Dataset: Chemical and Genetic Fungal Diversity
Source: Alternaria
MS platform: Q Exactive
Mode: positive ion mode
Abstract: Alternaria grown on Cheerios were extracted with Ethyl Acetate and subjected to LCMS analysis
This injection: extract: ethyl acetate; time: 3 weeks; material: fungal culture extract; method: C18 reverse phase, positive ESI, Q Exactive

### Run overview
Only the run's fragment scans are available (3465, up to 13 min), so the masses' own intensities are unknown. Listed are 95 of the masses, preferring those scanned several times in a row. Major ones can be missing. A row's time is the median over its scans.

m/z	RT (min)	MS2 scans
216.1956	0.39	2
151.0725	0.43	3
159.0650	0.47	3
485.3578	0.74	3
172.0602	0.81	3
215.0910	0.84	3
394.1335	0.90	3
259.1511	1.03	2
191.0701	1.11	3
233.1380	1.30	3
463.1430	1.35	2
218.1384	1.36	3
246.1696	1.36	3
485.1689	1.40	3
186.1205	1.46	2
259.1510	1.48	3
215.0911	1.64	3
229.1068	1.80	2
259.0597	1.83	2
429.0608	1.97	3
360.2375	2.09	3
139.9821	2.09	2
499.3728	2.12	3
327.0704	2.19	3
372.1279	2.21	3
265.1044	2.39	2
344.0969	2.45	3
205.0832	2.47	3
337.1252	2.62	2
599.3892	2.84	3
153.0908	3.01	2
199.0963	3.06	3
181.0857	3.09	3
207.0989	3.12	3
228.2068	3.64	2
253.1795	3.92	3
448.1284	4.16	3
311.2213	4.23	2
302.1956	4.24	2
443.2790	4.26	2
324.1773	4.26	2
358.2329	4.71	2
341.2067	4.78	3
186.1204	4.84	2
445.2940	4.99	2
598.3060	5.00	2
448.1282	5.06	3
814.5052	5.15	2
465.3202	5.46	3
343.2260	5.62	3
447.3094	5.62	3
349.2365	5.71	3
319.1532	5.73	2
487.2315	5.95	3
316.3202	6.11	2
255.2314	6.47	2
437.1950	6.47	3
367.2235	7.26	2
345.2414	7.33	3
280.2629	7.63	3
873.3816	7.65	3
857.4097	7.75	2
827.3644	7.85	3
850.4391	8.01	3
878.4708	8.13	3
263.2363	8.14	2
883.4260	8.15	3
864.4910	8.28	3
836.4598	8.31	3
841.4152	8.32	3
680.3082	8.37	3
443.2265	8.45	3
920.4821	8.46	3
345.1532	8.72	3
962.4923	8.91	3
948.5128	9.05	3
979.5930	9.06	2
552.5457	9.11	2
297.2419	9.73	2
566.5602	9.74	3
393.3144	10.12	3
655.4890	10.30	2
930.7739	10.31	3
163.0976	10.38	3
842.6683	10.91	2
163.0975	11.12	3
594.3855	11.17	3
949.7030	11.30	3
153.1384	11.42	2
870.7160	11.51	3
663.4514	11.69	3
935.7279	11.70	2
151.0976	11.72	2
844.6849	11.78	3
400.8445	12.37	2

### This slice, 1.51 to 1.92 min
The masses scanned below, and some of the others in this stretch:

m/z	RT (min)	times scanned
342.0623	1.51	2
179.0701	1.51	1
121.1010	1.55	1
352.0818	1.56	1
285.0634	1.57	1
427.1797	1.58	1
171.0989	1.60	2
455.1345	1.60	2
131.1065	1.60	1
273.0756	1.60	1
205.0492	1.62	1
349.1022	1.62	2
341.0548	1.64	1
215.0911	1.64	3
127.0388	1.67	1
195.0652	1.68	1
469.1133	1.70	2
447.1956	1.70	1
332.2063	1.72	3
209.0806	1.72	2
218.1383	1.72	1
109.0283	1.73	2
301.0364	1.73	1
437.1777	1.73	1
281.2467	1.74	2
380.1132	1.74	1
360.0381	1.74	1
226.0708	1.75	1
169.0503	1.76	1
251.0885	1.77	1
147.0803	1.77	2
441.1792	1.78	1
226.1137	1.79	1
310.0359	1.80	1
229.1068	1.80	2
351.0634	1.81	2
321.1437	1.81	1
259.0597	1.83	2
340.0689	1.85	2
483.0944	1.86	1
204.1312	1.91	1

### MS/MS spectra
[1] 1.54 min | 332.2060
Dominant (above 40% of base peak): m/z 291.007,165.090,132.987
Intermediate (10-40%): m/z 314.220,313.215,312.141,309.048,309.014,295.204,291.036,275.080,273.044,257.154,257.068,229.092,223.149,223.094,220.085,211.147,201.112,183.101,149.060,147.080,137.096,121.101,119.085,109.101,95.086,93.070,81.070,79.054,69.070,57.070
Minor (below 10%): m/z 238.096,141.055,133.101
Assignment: Best ion formula, uncertain: C16H30NO6+. This scan alone may not settle the call.

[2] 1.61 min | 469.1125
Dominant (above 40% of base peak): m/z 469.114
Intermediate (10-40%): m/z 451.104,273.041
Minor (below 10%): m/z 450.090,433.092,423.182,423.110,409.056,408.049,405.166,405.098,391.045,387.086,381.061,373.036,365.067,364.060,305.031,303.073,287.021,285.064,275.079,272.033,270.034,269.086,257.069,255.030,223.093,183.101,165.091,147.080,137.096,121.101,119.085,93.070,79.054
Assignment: Precursor loses 2 H2O to 433.092. Fragments with one fitting formula: 137.096 C9H13O+, 119.085 C9H11+, 93.070 C7H9+, 79.054 C6H7+. Ranked ion formulas (unconfirmed): C25H17N4O6+ 0.17. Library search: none.

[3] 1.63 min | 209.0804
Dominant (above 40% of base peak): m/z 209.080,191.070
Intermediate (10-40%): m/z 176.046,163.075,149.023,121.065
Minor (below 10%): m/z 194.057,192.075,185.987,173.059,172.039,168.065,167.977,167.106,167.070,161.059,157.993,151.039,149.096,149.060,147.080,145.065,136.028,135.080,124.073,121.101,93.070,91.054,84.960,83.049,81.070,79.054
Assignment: C11H13O4+; most likely C11H12O4 as [M+H]+. No structure assigned. (p = 0.96).
Fragment ions: 209.080: precursor; 191.070: C11H11O3+ (H2O lost); 176.046: C10H8O3+•; 173.059: C11H9O2+ (2 H2O lost); 167.070: C9H11O3+ (C2H2O lost); 163.075: C10H11O2+ (CH2O2 lost); 151.039: C8H7O3+ (C3H6O lost); 149.023: C8H5O3+ (C3H8O lost); 147.080: C10H11O+ (CH2O3 lost); 121.065: C8H9O+ (C3H4O3 lost); 91.054: C7H7+

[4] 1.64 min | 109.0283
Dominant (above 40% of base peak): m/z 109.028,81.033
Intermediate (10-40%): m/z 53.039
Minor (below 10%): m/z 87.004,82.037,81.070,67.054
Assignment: The ion is C6H5O2+. (p = 1.00).
Candidates, with the chance of each: 1,4-benzoquinone, O=C1C=CC(=O)C=C1 as [M+H]+ (27%); 5-Hydroxymethyl-2-furancarboxaldehyde, O=Cc1ccc(CO)o1 as [M+H-H2O]+ (10%); 1,2-Benzoquinone, O=C1C=CC=CC1=O as [M+H]+ (6%); none of these (57%)
Fragment ions: 109.028: precursor; 81.033: C5H5O+ (CO lost); 53.039: C4H5+ (C2O2 lost)

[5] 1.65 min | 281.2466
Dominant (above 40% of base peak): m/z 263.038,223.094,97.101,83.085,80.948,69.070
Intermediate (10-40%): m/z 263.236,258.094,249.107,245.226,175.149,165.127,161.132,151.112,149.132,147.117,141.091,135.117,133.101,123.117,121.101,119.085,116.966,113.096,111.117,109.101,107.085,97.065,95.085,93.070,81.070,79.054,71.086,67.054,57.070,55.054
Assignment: The ion is C18H33O2+. (p = 1.00).
Fragment ions: 263.236: C18H31O+ (H2O lost); 245.226: C18H29+ (2 H2O lost); 165.127: C11H17O+; 151.112: C10H15O+; 149.132: C11H17+; 147.117: C11H15+; 141.091: C8H13O2+; 135.117: C10H15+; 133.101: C10H13+; 123.117: C9H15+; 119.085: C9H11+; 113.096: C7H13O+; 111.117: C8H15+; 109.101: C8H13+; 107.085: C8H11+; 97.101: C7H13+; 97.065: C6H9O+; 95.085: C7H11+; 93.070: C7H9+; 83.085: C6H11+; 81.070: C6H9+; 79.054: C6H7+; 71.086: C5H11+; 69.070: C5H9+; 67.054: C5H7+; 57.070: C4H9+; 55.054: C4H7+

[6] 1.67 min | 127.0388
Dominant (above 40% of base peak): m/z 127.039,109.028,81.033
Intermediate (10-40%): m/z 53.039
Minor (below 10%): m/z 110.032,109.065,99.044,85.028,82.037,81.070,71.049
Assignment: The ion is C6H7O3+. (p = 1.00).
Fragment ions: 127.039: precursor; 109.028: C6H5O2+ (H2O lost); 81.033: C5H5O+ (CH2O2 lost); 53.039: C4H5+ (C2H2O3 lost)

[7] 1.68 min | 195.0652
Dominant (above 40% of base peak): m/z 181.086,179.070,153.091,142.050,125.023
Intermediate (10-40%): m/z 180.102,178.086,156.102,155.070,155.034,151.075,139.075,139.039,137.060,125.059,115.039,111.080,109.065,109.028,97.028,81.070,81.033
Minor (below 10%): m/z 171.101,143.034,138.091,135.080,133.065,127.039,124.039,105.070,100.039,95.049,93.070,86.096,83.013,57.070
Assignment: C10H11O4+; most likely C10H10O4 as [M+H]+. No structure assigned. (p = 0.78).
Fragment ions: 155.034: C7H7O4+ (C3H4 lost); 151.075: C9H11O2+ (CO2 lost); 143.034: C6H7O4+ (C4H4 lost); 139.075: C8H11O2+ (C2O2 lost); 139.039: C7H7O3+ (C3H4O lost); 137.060: C8H9O2+ (C2H2O2 lost); 133.065: C9H9O+ (CH2O3 lost); 127.039: C6H7O3+ (C4H4O lost); 125.059: C7H9O2+ (C3H2O2 lost); 125.023: C6H5O3+ (C4H6O lost); 115.039: C5H7O3+ (C5H4O lost); 111.080: C7H11O+ (C3O3 lost); 109.065: C7H9O+ (C3H2O3 lost); 109.028: C6H5O2+ (C4H6O2 lost); 105.070: C8H9+ (C2H2O4 lost); 97.028: C5H5O2+ (C5H6O2 lost); 95.049: C6H7O+; 93.070: C7H9+; 83.013: C4H3O2+; 81.070: C6H9+; 81.033: C5H5O+

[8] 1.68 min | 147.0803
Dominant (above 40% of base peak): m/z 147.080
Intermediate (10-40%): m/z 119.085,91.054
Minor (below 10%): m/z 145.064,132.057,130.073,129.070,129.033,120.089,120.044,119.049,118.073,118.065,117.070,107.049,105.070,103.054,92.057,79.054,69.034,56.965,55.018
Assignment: The ion is C10H11O+. (p = 1.00).
Fragment ions: 147.080: precursor; 132.057: C9H8O+•; 129.070: C10H9+ (H2O lost); 119.085: C9H11+ (CO lost); 119.049: C8H7O+ (C2H4 lost); 117.070: C9H9+ (CH2O lost); 107.049: C7H7O+ (C3H4 lost); 105.070: C8H9+ (C2H2O lost); 103.054: C8H7+ (C2H4O lost); 91.054: C7H7+ (C3H4O lost); 79.054: C6H7+ (C4H4O lost); 69.034: C4H5O+ (C6H6 lost); 55.018: C3H3O+ (C7H8 lost)

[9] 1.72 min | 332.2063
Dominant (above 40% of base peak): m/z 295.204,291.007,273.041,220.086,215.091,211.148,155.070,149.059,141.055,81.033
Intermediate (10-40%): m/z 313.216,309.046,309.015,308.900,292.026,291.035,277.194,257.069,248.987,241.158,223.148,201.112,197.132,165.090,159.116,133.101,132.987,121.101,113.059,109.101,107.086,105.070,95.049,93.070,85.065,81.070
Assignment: Best ion formula, uncertain: C16H30NO6+. This scan alone may not settle the call.

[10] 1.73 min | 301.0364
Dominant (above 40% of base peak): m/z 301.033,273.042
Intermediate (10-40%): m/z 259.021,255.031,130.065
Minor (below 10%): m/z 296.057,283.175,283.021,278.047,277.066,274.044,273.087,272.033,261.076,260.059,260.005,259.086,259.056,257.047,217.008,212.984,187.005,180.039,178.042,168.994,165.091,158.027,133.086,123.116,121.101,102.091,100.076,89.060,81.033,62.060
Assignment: Precursor loses CO to 273.042, CH2O2 to 255.031. Fragments with one fitting formula: 130.065 C9H8N+, 89.060 C4H9O2+. Possible markers: 130.065 (indole methylene). Ranked ion formulas (unconfirmed): C15H10ClN2O3+ 0.37. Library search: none.

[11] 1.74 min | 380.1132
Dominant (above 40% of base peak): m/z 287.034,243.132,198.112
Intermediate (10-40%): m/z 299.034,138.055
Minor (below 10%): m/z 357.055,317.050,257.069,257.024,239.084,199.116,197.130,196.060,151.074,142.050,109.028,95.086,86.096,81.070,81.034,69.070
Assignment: Fragments with one fitting formula: 142.050 C6H8NO3+, 138.055 C7H8NO2+, 109.028 C6H5O2+, 95.086 C7H11+, 86.096 C5H12N+, 81.070 C6H9+, 81.034 C5H5O+, 69.070 C5H9+. No formula scored well. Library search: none.

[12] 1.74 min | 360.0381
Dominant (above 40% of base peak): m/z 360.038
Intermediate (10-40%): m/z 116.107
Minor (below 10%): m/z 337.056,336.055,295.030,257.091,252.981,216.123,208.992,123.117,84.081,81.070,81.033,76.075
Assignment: Fragments with one fitting formula: 123.117 C9H15+, 116.107 C6H14NO+, 84.081 C5H10N+, 81.070 C6H9+, 81.033 C5H5O+, 76.075 C3H10NO+. No formula scored well. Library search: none.

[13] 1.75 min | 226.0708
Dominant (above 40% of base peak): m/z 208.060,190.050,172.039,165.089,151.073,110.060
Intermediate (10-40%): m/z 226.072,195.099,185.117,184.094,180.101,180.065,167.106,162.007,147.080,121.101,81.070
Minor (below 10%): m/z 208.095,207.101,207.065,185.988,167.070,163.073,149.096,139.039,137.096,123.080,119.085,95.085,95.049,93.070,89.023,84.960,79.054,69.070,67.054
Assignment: C10H12NO5+; most likely C10H11NO5 as [M+H]+. No structure assigned. (p = 0.95).
Candidates for C10H11NO5 [M+H]+, with the chance of each: O=C(O)CC(O)C(=O)Nc1ccccc1O (in silico) (7%); O=C(CC(O)C(=O)O)Nc1ccccc1O (in silico) (3%); none of these (90%)
Fragment ions: 226.072: precursor; 208.060: C10H10NO4+ (H2O lost); 190.050: C10H8NO3+ (2 H2O lost); 180.065: C9H10NO3+ (CH2O2 lost); 172.039: C10H6NO2+ (3 H2O lost); 167.070: C9H11O3+ (CHNO2 lost); 139.039: C7H7O3+ (C3H5NO2 lost); 123.080: C8H11O+; 119.085: C9H11+; 110.060: C6H8NO+; 95.085: C7H11+; 95.049: C6H7O+; 93.070: C7H9+; 89.023: C3H5O3+; 81.070: C6H9+; 79.054: C6H7+; 69.070: C5H9+; 67.054: C5H7+

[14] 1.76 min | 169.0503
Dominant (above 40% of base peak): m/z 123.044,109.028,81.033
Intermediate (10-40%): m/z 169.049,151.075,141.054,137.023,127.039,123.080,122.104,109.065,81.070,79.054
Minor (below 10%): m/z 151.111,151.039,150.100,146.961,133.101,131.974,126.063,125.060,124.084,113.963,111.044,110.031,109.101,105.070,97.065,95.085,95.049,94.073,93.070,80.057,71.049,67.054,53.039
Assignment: Precursor loses CH4O to 137.023, C2H2O to 127.039, CH2O2 to 123.044, C2H4O2 to 109.028. Fragments with one fitting formula: 141.054 C7H9O3+, 127.039 C6H7O3+, 125.060 C7H9O2+, 123.044 C7H7O2+, 111.044 C6H7O2+, 109.065 C7H9O+, 109.028 C6H5O2+, 97.065 C6H9O+, 95.049 C6H7O+, 93.070 C7H9+, 81.070 C6H9+, 81.033 C5H5O+, 79.054 C6H7+, 67.054 C5H7+, 53.039 C4H5+. No formula scored well. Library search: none.

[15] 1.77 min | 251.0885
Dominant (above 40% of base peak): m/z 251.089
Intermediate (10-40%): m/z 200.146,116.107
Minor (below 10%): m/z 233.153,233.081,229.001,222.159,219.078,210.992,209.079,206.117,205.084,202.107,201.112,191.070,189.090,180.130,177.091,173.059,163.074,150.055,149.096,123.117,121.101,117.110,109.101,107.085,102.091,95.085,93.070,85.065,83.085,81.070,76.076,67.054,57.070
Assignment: The ion is C11H16NaO5+. Another ion of the same compound would help confirm this.

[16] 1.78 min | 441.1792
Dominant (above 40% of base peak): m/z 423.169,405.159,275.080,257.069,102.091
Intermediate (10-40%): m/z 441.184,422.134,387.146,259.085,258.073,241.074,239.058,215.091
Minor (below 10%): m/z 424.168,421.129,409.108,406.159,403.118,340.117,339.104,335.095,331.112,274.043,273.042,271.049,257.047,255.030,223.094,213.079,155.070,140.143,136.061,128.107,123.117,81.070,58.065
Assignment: Precursor loses H2O to 423.169, 2 H2O to 405.159. Fragments with one fitting formula: 155.070 C8H11O3+, 123.117 C9H15+, 102.091 C5H12NO+. Ranked ion formulas (unconfirmed): C19H29N4O6S+ 0.40. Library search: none.

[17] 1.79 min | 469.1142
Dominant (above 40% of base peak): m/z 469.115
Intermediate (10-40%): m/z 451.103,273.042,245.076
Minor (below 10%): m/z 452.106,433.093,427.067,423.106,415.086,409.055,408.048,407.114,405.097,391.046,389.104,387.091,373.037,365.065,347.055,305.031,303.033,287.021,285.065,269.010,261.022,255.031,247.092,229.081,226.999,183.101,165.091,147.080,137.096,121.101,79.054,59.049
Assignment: Precursor loses H2O to 451.103, 2 H2O to 433.093, C3H6 to 427.067. Fragments with one fitting formula: 137.096 C9H13O+, 79.054 C6H7+, 59.049 C3H7O+. Ranked ion formulas (unconfirmed): C25H17N4O6+ 0.29. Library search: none.

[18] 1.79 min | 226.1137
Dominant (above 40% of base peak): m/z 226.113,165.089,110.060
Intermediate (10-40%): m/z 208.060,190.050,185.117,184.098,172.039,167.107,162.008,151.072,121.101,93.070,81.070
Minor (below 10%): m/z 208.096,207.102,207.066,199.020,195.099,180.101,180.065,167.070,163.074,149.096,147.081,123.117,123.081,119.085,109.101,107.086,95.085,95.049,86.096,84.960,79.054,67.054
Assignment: Fragments with one fitting formula: 149.096 C10H13O+. No formula scored well. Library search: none.

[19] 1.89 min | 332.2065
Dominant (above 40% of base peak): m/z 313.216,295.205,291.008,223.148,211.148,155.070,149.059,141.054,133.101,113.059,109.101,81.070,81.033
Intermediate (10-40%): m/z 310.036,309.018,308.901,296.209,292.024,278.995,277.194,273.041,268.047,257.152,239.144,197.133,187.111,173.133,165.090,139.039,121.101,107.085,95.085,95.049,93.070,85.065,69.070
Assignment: Best ion formula, uncertain: C16H30NO6+. This scan alone may not settle the call. (p = 0.80).
Fragment ions: 197.133: C15H17+; 187.111: C13H15O+; 173.133: C13H17+; 165.090: C10H13O2+; 155.070: C8H11O3+; 149.059: C9H9O2+; 141.054: C7H9O3+; 139.039: C7H7O3+; 133.101: C10H13+; 113.059: C6H9O2+; 109.101: C8H13+; 107.085: C8H11+; 95.085: C7H11+; 95.049: C6H7O+; 93.070: C7H9+; 85.065: C5H9O+; 81.070: C6H9+; 81.033: C5H5O+; 69.070: C5H9+

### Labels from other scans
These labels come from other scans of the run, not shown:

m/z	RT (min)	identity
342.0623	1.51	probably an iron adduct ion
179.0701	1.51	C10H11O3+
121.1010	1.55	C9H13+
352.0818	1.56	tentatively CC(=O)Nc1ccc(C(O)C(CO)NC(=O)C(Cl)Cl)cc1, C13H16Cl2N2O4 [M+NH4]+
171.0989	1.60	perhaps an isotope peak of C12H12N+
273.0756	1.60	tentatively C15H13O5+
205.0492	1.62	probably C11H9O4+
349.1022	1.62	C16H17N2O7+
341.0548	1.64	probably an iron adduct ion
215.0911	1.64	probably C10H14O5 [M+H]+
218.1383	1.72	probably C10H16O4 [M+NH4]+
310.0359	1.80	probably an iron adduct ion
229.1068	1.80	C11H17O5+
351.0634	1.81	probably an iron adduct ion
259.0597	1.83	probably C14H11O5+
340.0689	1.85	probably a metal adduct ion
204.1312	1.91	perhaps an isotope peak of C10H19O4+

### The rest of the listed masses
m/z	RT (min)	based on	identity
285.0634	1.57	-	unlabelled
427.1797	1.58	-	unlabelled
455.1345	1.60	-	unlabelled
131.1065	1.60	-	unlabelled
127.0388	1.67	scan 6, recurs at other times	C6H7O3+ (perhaps background, or a peak's tail)
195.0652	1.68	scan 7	probably C10H10O4 [M+H]+
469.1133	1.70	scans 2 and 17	unlabelled
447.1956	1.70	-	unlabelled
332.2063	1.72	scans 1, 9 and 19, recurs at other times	tentatively C16H30NO6+ (perhaps background, or a peak's tail)
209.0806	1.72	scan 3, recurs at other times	probably C11H12O4 [M+H]+ (perhaps background, or a peak's tail)
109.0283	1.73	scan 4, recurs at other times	C6H5O2+ (perhaps background, or a peak's tail)
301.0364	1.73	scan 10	unlabelled
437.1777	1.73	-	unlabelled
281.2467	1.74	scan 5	C18H33O2+
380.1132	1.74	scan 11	unlabelled
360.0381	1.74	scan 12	unlabelled
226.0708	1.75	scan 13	probably C10H11NO5 [M+H]+
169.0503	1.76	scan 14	unlabelled
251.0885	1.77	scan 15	probably C11H16NaO5+
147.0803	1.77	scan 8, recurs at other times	C10H11O+ (perhaps background, or a peak's tail)
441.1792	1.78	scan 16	unlabelled
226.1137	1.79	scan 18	unlabelled
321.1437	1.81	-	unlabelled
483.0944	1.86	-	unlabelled